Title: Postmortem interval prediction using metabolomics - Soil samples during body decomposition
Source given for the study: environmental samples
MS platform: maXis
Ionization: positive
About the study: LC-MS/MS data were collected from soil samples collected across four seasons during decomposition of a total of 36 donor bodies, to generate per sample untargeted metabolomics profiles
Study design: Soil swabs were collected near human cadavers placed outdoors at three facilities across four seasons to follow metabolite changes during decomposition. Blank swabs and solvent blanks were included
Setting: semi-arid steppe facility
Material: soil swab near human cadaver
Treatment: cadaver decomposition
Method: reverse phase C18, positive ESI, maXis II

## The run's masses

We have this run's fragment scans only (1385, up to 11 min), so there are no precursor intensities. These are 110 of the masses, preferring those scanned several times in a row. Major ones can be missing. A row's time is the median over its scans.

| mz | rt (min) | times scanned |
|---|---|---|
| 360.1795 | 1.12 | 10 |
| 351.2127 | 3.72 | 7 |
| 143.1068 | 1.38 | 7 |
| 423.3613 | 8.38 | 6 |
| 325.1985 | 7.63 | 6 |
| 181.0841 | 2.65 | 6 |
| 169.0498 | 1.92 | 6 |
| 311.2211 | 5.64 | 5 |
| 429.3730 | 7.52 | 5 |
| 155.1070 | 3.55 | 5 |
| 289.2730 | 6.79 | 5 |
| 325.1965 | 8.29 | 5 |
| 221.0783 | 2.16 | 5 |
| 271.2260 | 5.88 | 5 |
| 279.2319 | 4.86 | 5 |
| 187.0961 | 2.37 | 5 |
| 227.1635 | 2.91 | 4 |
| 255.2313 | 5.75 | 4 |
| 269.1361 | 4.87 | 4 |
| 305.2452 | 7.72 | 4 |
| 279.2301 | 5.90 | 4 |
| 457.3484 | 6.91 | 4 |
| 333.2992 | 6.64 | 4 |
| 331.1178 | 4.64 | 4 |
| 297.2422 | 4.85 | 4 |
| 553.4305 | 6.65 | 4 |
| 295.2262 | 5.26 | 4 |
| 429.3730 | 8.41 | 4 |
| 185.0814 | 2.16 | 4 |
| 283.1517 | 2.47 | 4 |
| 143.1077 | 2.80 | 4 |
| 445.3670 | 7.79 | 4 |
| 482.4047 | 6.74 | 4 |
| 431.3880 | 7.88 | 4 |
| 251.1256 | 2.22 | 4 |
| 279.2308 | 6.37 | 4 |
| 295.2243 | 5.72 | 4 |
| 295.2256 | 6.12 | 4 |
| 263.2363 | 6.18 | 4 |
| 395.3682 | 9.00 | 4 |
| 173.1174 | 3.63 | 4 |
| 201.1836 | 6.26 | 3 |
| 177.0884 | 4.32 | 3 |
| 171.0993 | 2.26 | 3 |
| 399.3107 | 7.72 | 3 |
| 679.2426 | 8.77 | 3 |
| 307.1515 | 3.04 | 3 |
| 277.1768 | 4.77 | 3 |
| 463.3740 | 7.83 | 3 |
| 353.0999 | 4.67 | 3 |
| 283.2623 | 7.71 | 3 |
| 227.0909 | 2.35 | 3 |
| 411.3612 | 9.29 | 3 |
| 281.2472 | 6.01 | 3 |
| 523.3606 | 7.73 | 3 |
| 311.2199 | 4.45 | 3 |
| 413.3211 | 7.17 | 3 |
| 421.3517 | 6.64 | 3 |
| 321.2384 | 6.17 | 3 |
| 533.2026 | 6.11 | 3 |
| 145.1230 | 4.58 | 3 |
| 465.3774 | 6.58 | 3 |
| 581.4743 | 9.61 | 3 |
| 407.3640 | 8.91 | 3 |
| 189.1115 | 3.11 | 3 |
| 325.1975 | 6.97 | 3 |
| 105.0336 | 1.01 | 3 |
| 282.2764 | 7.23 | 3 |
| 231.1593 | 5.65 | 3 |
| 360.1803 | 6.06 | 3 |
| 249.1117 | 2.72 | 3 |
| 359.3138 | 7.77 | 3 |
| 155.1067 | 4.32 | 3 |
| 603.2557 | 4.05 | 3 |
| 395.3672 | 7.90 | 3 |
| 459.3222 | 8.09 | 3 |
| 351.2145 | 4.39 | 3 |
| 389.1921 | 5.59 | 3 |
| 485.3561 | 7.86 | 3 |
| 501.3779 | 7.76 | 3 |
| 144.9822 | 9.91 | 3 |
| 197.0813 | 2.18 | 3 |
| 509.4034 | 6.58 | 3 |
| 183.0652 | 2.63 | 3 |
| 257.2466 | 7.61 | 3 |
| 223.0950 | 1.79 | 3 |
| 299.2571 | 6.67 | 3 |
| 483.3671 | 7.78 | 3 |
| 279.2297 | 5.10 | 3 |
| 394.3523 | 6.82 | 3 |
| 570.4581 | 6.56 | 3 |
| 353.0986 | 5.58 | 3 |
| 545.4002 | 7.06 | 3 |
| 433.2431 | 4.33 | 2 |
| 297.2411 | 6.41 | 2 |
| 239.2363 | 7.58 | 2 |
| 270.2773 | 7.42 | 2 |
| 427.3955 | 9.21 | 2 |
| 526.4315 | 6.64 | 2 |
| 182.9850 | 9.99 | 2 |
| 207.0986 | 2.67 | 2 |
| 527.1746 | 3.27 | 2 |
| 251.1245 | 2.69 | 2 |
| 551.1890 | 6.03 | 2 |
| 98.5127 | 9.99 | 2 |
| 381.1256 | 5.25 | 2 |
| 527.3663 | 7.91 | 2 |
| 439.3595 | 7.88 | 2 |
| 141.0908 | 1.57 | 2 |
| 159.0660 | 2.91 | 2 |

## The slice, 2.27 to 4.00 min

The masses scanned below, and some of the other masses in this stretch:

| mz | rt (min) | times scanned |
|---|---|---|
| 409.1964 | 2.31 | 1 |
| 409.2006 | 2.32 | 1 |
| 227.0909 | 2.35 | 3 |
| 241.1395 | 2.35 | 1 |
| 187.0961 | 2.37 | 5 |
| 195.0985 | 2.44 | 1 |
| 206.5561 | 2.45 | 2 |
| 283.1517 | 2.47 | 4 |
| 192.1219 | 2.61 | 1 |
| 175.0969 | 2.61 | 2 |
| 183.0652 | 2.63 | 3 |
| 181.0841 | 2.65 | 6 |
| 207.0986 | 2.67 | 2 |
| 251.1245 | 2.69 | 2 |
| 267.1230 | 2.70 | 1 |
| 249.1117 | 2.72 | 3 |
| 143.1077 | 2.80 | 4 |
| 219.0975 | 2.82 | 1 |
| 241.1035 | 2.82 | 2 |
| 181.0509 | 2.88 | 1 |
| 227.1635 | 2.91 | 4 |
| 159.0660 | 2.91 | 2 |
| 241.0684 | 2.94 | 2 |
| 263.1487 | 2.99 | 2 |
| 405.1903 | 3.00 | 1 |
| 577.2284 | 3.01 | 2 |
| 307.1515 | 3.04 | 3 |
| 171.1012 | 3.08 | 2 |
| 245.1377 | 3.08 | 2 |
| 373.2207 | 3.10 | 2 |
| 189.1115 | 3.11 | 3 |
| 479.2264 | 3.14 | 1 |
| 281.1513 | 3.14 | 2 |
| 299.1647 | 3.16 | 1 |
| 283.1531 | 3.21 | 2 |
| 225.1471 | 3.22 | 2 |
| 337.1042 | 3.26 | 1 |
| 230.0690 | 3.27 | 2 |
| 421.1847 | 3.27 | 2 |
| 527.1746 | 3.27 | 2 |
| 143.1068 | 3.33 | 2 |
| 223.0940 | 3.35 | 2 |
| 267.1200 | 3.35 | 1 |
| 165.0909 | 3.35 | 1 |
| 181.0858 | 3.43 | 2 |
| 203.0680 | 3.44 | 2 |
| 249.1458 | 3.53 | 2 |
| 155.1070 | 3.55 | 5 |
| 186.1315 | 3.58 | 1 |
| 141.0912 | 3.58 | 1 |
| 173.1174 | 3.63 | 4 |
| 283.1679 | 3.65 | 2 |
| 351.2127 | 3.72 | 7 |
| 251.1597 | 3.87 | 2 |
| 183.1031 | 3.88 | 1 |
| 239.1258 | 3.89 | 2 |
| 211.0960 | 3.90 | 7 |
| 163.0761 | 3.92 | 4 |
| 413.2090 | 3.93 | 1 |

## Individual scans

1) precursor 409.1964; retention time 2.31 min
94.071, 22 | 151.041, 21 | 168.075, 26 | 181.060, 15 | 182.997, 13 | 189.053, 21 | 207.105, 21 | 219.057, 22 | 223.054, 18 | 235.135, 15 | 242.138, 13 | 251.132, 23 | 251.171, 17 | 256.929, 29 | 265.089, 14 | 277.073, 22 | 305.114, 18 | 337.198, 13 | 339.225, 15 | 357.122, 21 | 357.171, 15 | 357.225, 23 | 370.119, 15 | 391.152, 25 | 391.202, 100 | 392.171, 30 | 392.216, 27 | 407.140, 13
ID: Neutral losses: NH3 to 392.171.

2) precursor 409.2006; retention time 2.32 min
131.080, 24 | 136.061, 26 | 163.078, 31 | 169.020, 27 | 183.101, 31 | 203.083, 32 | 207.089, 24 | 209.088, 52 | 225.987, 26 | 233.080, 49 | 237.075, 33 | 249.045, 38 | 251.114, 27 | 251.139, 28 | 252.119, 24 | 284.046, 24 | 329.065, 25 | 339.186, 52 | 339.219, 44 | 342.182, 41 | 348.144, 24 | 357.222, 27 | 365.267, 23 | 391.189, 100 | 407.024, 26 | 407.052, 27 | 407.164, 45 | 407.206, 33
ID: Neutral losses: H2O to 391.189. Fragments with one fitting formula: 131.080 C5H11N2O2+.

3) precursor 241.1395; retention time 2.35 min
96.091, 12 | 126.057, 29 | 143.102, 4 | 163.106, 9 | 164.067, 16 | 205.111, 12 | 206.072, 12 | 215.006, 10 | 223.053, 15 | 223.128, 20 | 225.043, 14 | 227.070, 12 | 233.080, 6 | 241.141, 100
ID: Neutral losses: H2O to 223.128. Fragments with one fitting formula: 163.106 C6H15N2O3+.

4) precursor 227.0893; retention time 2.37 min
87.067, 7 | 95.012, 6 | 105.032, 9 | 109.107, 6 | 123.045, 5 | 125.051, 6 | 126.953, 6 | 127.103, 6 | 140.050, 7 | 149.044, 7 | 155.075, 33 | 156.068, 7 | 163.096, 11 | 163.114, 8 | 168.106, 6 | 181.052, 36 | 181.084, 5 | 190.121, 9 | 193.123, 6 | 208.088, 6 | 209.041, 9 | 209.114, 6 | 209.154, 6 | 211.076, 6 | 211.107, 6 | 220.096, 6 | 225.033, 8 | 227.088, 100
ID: Neutral losses: CH2O2 to 181.084, C6H6 to 149.044. Tentative composition C11H15O5+. This scan alone may not settle the call.

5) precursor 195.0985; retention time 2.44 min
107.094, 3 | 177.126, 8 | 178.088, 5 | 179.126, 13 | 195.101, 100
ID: Tentative composition C11H15O3+. This scan alone may not settle the call.

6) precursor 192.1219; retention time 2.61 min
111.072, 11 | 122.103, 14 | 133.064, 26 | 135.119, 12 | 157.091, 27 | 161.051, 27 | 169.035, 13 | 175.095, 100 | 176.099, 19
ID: Neutral losses: NH3 to 175.095. Composition C8H18NO4+; not identified further. This scan alone may not settle the call. Much of the strong signal is not assigned to this ion.

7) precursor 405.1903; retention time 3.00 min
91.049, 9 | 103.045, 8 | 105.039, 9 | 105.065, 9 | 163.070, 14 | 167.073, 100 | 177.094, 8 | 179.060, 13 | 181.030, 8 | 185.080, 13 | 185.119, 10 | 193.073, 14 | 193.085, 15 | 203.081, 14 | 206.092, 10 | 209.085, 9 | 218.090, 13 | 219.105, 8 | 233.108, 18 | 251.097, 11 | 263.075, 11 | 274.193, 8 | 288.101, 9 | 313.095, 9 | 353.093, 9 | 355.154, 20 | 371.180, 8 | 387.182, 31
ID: Neutral losses: H2O to 387.182. Tentative composition C22H29O7+. This scan alone may not settle the call. Much of the strong signal is not assigned to this ion.

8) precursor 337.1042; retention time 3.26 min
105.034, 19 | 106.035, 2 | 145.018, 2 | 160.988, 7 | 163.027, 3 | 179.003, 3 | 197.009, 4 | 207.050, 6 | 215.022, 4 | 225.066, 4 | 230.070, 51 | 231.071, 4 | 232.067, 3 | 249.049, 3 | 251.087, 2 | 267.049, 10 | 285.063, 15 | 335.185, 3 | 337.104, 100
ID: Likely Diethylene glycol dibenzoate, O=C(OCCOCCOC(=O)c1ccccc1)c1ccccc1 (C18H18O5, [M+Na]+).
Ranked candidates for C18H18O5 [M+Na]+:
Diethylene glycol dibenzoate, O=C(OCCOCCOC(=O)c1ccccc1)c1ccccc1 (0.82)
none of these (0.18)

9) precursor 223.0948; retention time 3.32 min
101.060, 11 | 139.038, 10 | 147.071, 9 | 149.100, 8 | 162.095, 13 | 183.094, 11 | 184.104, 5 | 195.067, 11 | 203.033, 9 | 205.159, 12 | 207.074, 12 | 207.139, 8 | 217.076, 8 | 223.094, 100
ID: Composition C10H16NaO4+; not identified further. This ion alone may not settle the call.

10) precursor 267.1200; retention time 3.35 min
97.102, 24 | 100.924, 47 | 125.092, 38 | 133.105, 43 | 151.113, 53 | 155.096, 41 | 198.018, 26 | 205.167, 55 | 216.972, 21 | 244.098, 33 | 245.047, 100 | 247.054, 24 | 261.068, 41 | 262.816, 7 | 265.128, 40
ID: Tentative composition C12H20NaO5+. This ion alone may not settle the call.

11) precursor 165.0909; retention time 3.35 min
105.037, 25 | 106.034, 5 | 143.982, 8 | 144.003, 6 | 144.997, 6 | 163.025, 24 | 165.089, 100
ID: Tentative composition C10H13O2+. This scan alone may not settle the call.

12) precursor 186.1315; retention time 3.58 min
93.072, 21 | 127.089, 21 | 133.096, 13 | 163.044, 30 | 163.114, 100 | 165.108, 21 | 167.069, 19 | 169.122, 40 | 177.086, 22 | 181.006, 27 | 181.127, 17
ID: Fragments with one fitting formula: 93.072 C7H9+.

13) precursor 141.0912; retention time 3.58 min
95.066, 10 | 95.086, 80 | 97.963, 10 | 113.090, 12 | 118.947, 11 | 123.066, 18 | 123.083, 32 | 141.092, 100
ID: Neutral losses: CH2O2 to 95.086. Composition C8H13O2+; not identified further. This scan alone may not settle the call.

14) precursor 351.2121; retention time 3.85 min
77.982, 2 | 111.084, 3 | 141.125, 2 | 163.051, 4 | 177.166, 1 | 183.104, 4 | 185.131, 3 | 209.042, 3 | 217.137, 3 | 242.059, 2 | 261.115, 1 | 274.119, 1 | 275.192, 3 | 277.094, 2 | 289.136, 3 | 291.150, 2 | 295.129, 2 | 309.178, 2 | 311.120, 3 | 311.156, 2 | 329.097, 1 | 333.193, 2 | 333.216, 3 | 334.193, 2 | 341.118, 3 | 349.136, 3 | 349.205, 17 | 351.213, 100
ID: Tentative composition C18H32NaO5+. This scan alone may not settle the call.

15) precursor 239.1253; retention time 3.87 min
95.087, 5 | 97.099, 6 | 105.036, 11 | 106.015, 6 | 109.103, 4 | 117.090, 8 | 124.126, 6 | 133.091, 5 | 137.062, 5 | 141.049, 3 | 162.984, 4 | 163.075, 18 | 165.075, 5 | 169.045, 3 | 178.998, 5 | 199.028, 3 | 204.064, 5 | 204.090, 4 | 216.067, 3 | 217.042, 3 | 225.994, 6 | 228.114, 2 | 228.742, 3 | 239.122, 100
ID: Neutral losses: H2O + NH3 to 204.090. Fragments with one fitting formula: 95.087 C7H11+.

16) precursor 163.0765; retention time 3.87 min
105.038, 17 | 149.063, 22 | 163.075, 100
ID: Composition C10H11O2+; not identified further. May be an in-source fragment.

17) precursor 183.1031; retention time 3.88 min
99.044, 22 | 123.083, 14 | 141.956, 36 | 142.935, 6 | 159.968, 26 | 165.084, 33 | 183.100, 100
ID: Neutral losses: C2H4O2 to 123.083. C10H15O3+; most likely C10H14O3 as [M+H]+. No structure assigned.

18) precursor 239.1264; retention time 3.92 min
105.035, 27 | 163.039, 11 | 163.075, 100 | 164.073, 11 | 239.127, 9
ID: C13H19O4+; most likely C13H18O4 as [M+H]+. No structure assigned. Likely class: Benzene and substituted derivatives. This scan alone may not settle the call.
Ranked candidates for C13H18O4 [M+H]+:
1-(2-hydroxypropoxy)propan-2-yl benzoate, CC(O)COCC(C)OC(=O)c1ccccc1 (0.17)
1-(1-hydroxypropan-2-yloxy)propan-2-yl benzoate, CC(CO)OCC(C)OC(=O)c1ccccc1 (0.08)
2-(2-hydroxypropoxy)propyl benzoate, CC(O)COC(C)COC(=O)c1ccccc1 (0.08)
3-(3-hydroxypropoxy)propyl benzoate, O=C(OCCCOCCCO)c1ccccc1 (0.05)
2-(1-hydroxypropan-2-yloxy)propyl benzoate, CC(CO)OC(C)COC(=O)c1ccccc1 (0.04)
none of these (0.58)

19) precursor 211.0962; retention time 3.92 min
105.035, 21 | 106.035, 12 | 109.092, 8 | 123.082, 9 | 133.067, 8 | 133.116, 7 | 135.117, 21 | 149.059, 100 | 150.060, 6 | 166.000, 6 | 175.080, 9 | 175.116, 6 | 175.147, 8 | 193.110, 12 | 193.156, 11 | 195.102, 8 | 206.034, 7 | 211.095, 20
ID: Assigned ions: 149.059 C9H9O2+, 123.082 C8H11O+, 105.035 C7H5O+. Likely 2-(2-Hydroxyethoxy)ethyl benzoate, O=C(OCCOCCO)c1ccccc1 (C11H14O4, [M+H]+).
Ranked candidates for C11H14O4 [M+H]+:
2-(2-Hydroxyethoxy)ethyl benzoate, O=C(OCCOCCO)c1ccccc1 (0.72)
none of these (0.28)

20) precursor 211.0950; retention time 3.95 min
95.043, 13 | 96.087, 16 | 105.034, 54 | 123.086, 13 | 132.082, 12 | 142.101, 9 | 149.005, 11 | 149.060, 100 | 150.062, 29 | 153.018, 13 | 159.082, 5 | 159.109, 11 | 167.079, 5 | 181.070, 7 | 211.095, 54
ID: Likely 2-(2-Hydroxyethoxy)ethyl benzoate, O=C(OCCOCCO)c1ccccc1 (C11H14O4, [M+H]+). Likely class: Benzene and substituted derivatives. This scan alone may not settle the call.
Ranked candidates for C11H14O4 [M+H]+:
2-(2-Hydroxyethoxy)ethyl benzoate, O=C(OCCOCCO)c1ccccc1 (0.76)
none of these (0.24)

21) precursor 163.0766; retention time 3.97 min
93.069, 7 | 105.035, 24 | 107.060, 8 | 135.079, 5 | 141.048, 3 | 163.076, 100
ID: Tentative composition C10H11O2+. This scan alone may not settle the call.
Ranked candidates for C10H10O2 [M+H]+:
Allyl benzoate, C=CCOC(=O)c1ccccc1 (0.19)
Benzoylacetone, CC(=O)CC(=O)c1ccccc1 (0.03)
none of these (0.78)

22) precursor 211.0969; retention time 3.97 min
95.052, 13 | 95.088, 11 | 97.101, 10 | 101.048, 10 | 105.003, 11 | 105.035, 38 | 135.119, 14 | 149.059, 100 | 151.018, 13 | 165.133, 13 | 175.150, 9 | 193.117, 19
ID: C11H15O4+; most likely C11H14O4 as [M+H]+. No structure assigned. This scan alone may not settle the call.
Ranked candidates for C11H14O4 [M+H]+:
2-(2-Hydroxyethoxy)ethyl benzoate, O=C(OCCOCCO)c1ccccc1 (0.22)
2-(methoxymethoxy)ethyl benzoate, COCOCCOC(=O)c1ccccc1 (0.04)
none of these (0.74)

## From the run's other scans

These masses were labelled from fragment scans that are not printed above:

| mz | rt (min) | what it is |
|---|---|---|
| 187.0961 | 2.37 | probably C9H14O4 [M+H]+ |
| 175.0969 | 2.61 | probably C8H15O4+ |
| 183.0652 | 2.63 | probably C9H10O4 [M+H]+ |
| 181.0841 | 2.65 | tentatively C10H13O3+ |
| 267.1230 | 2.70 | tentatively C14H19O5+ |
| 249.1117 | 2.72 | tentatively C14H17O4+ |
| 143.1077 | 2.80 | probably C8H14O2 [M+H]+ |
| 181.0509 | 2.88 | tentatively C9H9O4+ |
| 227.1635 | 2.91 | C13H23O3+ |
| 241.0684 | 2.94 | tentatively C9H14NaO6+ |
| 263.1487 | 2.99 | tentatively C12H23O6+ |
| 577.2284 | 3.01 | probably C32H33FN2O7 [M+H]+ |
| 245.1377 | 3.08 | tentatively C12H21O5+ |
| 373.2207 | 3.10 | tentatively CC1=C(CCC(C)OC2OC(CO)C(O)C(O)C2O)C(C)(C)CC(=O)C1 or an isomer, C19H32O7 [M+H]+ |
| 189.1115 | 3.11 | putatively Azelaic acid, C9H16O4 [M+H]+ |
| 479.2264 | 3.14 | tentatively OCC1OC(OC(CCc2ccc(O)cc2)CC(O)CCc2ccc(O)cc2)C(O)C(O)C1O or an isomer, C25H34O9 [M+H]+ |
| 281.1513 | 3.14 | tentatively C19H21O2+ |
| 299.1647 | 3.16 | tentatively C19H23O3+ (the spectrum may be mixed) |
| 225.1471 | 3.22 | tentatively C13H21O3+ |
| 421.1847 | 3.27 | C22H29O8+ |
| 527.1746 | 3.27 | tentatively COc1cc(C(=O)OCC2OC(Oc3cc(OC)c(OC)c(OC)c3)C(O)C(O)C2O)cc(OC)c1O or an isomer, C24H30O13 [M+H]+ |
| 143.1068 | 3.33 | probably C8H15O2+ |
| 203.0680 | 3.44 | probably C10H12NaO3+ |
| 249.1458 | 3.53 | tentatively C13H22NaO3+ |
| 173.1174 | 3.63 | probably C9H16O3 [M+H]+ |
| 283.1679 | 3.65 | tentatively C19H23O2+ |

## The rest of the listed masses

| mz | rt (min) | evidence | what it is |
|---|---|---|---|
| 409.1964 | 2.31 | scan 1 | no label |
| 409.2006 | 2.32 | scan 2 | no label |
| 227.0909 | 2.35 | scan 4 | tentatively C11H15O5+ |
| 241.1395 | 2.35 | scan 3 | no label |
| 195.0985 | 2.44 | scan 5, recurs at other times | tentatively C11H15O3+ (perhaps background, or a peak's tail) |
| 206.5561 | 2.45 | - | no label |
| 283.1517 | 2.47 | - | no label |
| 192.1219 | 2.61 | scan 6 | probably C8H18NO4+ (the spectrum may be mixed) |
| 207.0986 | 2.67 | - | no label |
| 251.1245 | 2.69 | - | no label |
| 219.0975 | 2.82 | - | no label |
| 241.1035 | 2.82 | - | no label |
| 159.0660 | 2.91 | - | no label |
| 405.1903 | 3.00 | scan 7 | tentatively C22H29O7+ (the spectrum may be mixed) |
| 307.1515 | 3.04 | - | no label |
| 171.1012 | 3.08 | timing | probably [M+H-H2O]+ of the molecule that gives 189.1115 (putatively Azelaic acid) |
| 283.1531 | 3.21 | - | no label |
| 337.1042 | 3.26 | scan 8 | likely Diethylene glycol dibenzoate, C18H18O5 [M+Na]+, usually a lab contaminant |
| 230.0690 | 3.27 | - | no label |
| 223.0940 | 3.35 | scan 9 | probably C10H16NaO4+ |
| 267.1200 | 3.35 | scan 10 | tentatively C12H20NaO5+ |
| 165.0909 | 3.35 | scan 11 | tentatively C10H13O2+ |
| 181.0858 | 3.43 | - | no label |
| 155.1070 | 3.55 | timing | probably [M+H-H2O]+ of the molecule that gives 173.1174 (C9H16O3) |
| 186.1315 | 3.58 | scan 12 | no label |
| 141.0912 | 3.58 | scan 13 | probably C8H13O2+ |
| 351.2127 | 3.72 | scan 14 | tentatively C18H32NaO5+ |
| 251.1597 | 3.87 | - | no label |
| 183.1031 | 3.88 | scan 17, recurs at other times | probably C10H14O3 [M+H]+ (perhaps background, or a peak's tail) |
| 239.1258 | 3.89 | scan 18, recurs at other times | probably C13H18O4 [M+H]+ (perhaps background, or a peak's tail) |
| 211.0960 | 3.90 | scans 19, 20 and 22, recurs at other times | likely 2-(2-Hydroxyethoxy)ethyl benzoate, C11H14O4 [M+H]+, usually a lab contaminant (perhaps background, or a peak's tail) |
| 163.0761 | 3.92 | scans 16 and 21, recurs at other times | probably C10H11O2+ (perhaps background, or a peak's tail) |
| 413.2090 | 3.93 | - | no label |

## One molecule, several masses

- At 3.11 min, 2 masses probably come from one molecule, putatively Azelaic acid (C9H16O4): 189.1115 [M+H]+ and 171.1012 [M+H-H2O]+.
- At 3.63 min, 2 masses probably come from one molecule, C9H16O3: 173.1174 [M+H]+ and 155.1070 [M+H-H2O]+.